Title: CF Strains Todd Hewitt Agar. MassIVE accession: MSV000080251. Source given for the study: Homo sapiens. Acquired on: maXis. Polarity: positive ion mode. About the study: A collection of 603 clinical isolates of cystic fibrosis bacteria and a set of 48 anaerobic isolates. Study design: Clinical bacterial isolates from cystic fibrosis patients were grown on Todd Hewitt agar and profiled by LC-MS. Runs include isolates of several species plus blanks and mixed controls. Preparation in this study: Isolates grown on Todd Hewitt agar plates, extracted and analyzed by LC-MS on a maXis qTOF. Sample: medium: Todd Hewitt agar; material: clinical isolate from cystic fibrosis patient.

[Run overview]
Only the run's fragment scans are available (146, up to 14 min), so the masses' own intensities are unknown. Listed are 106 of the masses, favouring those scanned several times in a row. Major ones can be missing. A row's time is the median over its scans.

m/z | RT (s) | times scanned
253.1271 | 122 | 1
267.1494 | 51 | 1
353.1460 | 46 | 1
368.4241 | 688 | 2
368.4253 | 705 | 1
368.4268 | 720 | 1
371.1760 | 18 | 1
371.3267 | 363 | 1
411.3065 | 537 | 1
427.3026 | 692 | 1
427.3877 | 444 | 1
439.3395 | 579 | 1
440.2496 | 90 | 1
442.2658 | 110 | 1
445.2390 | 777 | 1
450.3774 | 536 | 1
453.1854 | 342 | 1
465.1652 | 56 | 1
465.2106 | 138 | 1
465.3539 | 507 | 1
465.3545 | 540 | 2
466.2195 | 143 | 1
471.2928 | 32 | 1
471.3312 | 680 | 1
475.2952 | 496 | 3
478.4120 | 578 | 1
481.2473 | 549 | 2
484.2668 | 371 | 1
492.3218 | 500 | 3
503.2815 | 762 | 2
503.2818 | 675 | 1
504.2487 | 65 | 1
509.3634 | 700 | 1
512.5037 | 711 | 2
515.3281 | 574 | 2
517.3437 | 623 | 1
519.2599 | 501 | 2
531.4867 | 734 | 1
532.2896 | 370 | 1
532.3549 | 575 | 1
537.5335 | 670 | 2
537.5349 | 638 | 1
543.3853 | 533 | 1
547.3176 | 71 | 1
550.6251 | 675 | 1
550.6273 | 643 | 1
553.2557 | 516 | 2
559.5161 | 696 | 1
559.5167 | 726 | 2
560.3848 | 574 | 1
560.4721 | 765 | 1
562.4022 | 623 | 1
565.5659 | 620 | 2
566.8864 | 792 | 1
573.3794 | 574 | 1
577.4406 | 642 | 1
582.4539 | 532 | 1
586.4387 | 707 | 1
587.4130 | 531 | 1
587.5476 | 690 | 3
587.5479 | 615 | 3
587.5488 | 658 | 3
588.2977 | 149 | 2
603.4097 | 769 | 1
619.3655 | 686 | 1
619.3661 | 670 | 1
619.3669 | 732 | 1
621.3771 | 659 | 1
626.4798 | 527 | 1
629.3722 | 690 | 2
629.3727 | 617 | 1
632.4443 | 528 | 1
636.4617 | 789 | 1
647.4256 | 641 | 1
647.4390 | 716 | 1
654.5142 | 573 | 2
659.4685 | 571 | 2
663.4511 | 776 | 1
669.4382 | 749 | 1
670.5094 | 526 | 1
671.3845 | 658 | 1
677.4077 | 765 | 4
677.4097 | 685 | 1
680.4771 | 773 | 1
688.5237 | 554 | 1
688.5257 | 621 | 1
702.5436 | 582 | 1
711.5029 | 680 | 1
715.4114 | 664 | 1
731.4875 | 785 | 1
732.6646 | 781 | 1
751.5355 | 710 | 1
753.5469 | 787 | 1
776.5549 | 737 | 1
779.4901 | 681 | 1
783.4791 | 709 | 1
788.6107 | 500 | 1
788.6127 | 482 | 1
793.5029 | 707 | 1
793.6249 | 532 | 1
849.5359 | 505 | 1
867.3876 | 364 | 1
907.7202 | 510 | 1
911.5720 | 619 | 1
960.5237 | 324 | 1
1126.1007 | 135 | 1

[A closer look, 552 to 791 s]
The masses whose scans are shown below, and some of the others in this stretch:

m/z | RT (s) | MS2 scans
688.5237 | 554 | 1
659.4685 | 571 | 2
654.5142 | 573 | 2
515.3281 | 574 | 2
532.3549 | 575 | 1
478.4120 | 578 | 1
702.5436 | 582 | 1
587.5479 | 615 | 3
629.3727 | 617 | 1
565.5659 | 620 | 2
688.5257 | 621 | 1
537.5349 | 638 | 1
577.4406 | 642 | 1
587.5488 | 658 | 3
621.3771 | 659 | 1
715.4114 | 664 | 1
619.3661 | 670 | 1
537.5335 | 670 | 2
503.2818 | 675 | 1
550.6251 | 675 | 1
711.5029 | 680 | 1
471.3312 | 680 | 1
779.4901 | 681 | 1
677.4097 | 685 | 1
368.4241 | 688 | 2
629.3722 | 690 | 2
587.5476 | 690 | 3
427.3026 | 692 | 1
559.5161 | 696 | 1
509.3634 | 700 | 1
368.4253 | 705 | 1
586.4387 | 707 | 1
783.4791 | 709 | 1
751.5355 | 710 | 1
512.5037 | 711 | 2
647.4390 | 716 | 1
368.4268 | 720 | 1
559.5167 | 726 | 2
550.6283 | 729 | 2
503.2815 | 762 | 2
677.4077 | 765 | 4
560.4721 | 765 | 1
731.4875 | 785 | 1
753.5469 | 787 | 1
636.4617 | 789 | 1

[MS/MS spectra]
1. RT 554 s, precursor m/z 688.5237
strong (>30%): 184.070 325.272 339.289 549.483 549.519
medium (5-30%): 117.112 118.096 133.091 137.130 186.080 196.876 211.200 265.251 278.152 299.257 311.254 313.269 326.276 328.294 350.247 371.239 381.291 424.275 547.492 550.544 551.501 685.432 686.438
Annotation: Ion C38H75NO7P+, likely [M+H]+ of C38H74NO7P; structure open.
Peak assignments:
- m/z 551.501 C35H67O4+
- m/z 549.519 C36H69O3+
- m/z 549.483 C35H65O4+
- m/z 350.247 C24H32NO+
- m/z 339.289 C21H39O3+
- m/z 325.272 C20H37O3+
- m/z 299.257 C18H35O3+
- m/z 265.251 C18H33O+

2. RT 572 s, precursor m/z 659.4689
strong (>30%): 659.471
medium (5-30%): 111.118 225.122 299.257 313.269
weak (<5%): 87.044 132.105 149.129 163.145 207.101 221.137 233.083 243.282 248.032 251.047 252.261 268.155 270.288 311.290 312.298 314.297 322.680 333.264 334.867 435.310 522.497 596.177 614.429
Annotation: Best ion formula, uncertain: C34H68NaO10+. Another ion of the same compound would help confirm this.

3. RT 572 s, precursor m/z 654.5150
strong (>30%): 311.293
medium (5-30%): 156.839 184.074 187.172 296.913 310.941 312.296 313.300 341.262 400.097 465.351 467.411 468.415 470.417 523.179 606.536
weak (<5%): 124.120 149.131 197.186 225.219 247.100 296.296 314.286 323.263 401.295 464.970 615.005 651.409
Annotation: Ion C34H72NO10+, likely [M+NH4]+ of C34H68O10; structure open. A better scan would help confirm this.
Peak assignments:
- m/z 311.293 C20H39O2+
- m/z 296.296 C19H38NO+
- m/z 225.219 C15H29O+
- m/z 149.131 C11H17+
Ranked candidates for C34H68O10 [M+NH4]+:
- CCCCCCCCCCCCCCCCCC(=O)OCCOCCOCCOCCOCCOCCOCCOCCO: 0.27
- something else: 0.73

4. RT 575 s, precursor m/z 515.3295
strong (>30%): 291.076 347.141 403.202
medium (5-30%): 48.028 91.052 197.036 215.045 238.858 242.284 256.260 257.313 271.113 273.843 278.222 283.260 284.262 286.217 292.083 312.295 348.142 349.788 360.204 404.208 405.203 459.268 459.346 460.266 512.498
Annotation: Ion C31H48O4P+, likely [M+H]+ of C31H47O4P; structure open.
Peak assignments:
- m/z 403.202 C23H32O4P+
- m/z 347.141 C19H24O4P+
- m/z 291.076 C15H16O4P+
- m/z 271.113 C20H15O+
- m/z 215.045 C9H12O4P+
- m/z 197.036 C9H10O3P+
Ranked candidates for C31H47O4P [M+H]+:
- CC(=O)CP(=O)(Oc1ccc(C(C)(C)C)cc1C(C)(C)C)Oc1ccc(C(C)(C)C)cc1C(C)(C)C (in silico): 0.06
- CC(C)(C)c1cc2c(c(C(C)(C)C)c1)OP(=O)(O)Oc1c(cc(C(C)(C)C)cc1C(C)(C)C)CCC2: 0.06
- something else: 0.88

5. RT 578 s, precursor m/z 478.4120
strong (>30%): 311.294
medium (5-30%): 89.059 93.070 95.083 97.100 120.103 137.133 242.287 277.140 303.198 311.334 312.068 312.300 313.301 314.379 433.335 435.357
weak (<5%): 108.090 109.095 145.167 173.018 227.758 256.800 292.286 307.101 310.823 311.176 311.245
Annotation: Ion C26H56NO6+, likely [M+NH4]+ of C26H52O6; structure open. Much of the strong signal is not assigned to this ion.

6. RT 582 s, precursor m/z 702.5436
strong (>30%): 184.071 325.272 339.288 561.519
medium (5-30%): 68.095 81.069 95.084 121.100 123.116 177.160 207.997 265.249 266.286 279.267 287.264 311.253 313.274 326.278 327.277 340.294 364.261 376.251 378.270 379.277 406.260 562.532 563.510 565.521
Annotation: Composition C39H77NO7P+; not identified further. Likely class: Glycerophospholipids.
Peak assignments:
- m/z 565.521 C36H69O4+
- m/z 563.510 C33H72O4P+
- m/z 562.532 C33H73NO3P+
- m/z 561.519 C37H69O3+
- m/z 339.288 C21H39O3+
- m/z 325.272 C20H37O3+
- m/z 313.274 C19H37O3+
- m/z 279.267 C19H35O+
- m/z 123.116 C9H15+
- m/z 121.100 C9H13+
- m/z 95.084 C7H11+
- m/z 81.069 C6H9+

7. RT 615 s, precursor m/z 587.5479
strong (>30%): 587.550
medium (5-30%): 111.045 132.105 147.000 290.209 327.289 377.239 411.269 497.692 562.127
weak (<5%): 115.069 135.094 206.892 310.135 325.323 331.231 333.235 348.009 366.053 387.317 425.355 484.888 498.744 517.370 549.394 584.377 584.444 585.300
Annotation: Best ion formula, uncertain: C36H72N2NaO2+. Another ion of the same compound would help confirm this.

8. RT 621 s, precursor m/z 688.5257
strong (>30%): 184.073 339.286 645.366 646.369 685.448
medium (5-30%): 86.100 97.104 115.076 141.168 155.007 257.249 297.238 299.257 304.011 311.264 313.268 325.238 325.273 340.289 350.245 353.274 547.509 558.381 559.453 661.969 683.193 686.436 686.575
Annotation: Best ion formula, uncertain: C38H75NO7P+.

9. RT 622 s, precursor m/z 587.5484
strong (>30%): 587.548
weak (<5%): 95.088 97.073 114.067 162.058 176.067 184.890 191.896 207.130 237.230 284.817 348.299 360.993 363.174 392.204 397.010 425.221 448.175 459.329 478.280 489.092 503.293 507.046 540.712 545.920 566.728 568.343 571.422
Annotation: Best ion formula, uncertain: C36H72N2NaO2+. Another ion of the same compound would help confirm this.

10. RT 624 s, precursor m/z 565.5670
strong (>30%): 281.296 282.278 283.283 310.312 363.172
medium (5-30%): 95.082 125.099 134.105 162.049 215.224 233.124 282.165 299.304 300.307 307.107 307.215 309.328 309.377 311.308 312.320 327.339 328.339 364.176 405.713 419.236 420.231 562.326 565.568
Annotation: Best ion formula, uncertain: C36H73N2O2+.

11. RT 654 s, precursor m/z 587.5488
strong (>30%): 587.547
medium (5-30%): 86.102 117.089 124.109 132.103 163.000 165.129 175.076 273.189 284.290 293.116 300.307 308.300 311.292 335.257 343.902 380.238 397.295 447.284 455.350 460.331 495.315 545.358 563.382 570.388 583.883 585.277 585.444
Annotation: Best ion formula, uncertain: C36H72N2NaO2+. Another ion of the same compound would help confirm this.

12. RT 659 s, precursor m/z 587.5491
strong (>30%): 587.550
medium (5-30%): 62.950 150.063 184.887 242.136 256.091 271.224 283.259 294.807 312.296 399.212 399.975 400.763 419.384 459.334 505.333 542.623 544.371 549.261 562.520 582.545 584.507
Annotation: Best ion formula, uncertain: C36H72N2NaO2+. Another ion of the same compound would help confirm this.

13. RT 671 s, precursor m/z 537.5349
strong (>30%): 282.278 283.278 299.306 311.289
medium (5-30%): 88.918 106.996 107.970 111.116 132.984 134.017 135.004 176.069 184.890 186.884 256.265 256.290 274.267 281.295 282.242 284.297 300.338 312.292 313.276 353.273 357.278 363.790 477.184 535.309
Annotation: Ion C34H69N2O2+, likely [M+H]+ of C34H68N2O2; structure open.

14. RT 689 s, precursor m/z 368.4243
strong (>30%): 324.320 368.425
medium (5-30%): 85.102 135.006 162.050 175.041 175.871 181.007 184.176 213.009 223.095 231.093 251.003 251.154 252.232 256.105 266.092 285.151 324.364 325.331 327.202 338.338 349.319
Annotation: Best ion formula, uncertain: C25H54N+. A better scan would help confirm this.

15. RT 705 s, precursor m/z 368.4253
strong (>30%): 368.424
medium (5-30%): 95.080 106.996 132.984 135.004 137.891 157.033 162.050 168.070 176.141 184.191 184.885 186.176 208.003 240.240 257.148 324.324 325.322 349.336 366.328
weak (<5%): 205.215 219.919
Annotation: Best ion formula, uncertain: C25H54N+. A better scan would help confirm this.

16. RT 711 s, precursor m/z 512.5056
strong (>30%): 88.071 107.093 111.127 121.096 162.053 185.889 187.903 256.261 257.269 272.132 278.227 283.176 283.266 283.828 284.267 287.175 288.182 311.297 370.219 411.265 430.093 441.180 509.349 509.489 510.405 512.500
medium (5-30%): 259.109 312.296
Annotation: Best ion formula, uncertain: C32H66NO3+. Much of the strong signal is not assigned to this ion.

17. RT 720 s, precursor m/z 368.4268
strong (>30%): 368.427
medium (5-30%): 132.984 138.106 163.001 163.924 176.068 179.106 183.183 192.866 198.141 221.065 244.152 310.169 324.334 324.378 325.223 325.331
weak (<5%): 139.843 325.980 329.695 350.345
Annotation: Best ion formula, uncertain: C25H54N+. A better scan would help confirm this.

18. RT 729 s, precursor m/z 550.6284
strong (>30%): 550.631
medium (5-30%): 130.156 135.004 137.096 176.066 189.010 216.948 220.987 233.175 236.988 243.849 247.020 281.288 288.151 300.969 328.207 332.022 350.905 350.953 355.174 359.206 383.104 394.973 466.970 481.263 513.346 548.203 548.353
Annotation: Best ion formula, uncertain: C38H80N+. Much of the strong signal is not assigned to this ion.

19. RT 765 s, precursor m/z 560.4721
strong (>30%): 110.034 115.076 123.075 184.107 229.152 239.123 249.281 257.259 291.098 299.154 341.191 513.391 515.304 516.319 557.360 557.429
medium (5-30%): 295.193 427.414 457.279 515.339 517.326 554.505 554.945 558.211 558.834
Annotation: Small ions: 115.076 C6H11O2+, 110.034 C4H4N3O+. No confident formula. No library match.

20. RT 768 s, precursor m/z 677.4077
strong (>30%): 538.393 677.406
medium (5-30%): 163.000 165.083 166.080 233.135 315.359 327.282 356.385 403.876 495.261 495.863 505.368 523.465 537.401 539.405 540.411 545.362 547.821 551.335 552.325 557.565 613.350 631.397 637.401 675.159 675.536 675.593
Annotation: Precursor loses CH2O2 to 631.397, C5H8O4 to 545.362. No confident formula. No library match.

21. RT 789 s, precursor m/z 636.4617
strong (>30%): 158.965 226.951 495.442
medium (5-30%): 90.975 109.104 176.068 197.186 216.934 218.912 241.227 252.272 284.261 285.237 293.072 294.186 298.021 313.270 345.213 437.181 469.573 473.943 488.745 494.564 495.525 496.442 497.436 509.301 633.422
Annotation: Level 3: PE 28:0 | C33H66NO8P | [M+H]+.
Peak assignments:
- m/z 495.442 C31H59O4+
- m/z 313.270 C19H37O3+
- m/z 294.186 C20H24NO+

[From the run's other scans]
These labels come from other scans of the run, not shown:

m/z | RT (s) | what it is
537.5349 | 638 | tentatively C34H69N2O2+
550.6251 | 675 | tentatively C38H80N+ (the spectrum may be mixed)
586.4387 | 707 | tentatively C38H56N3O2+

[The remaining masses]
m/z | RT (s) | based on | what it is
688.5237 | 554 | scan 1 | probably C38H74NO7P [M+H]+
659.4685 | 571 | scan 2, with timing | probably [M+Na]+ of the molecule that gives 654.5142 (C34H68O10)
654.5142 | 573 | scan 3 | probably C34H68O10 [M+NH4]+
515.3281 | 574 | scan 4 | probably C31H47O4P [M+H]+
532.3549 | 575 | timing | probably [M+NH4]+ of the molecule that gives 515.3281 (C31H47O4P)
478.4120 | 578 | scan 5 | probably C26H52O6 [M+NH4]+ (the spectrum may be mixed)
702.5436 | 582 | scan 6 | C39H77NO7P+
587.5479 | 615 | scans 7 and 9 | tentatively C36H72N2NaO2+
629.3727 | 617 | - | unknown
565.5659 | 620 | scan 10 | tentatively C36H73N2O2+
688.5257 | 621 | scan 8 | tentatively C38H75NO7P+
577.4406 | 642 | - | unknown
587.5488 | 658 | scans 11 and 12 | tentatively C36H72N2NaO2+
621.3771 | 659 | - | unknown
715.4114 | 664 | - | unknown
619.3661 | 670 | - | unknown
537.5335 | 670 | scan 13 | probably C34H68N2O2 [M+H]+
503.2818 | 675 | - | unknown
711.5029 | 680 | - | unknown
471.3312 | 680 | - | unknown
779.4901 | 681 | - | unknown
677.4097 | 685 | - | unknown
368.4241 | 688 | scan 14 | tentatively C25H54N+
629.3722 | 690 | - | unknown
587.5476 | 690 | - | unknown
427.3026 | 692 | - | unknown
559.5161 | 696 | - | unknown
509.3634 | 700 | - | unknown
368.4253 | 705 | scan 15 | tentatively C25H54N+
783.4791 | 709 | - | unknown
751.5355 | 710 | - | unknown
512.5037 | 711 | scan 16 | tentatively C32H66NO3+ (the spectrum may be mixed)
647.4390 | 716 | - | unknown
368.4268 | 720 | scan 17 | tentatively C25H54N+
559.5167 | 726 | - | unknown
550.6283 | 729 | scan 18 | tentatively C38H80N+ (the spectrum may be mixed)
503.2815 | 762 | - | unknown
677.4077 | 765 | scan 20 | unknown
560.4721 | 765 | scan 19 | unknown
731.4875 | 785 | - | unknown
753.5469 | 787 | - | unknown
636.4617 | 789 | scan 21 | PE 28:0, C33H66NO8P [M+H]+

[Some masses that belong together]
- At 573 s, 2 masses probably come from one molecule, C34H68O10: 654.5142 [M+NH4]+ and 659.4685 [M+Na]+.
- At 574 s, 2 masses probably come from one molecule, C31H47O4P: 515.3281 [M+H]+ and 532.3549 [M+NH4]+.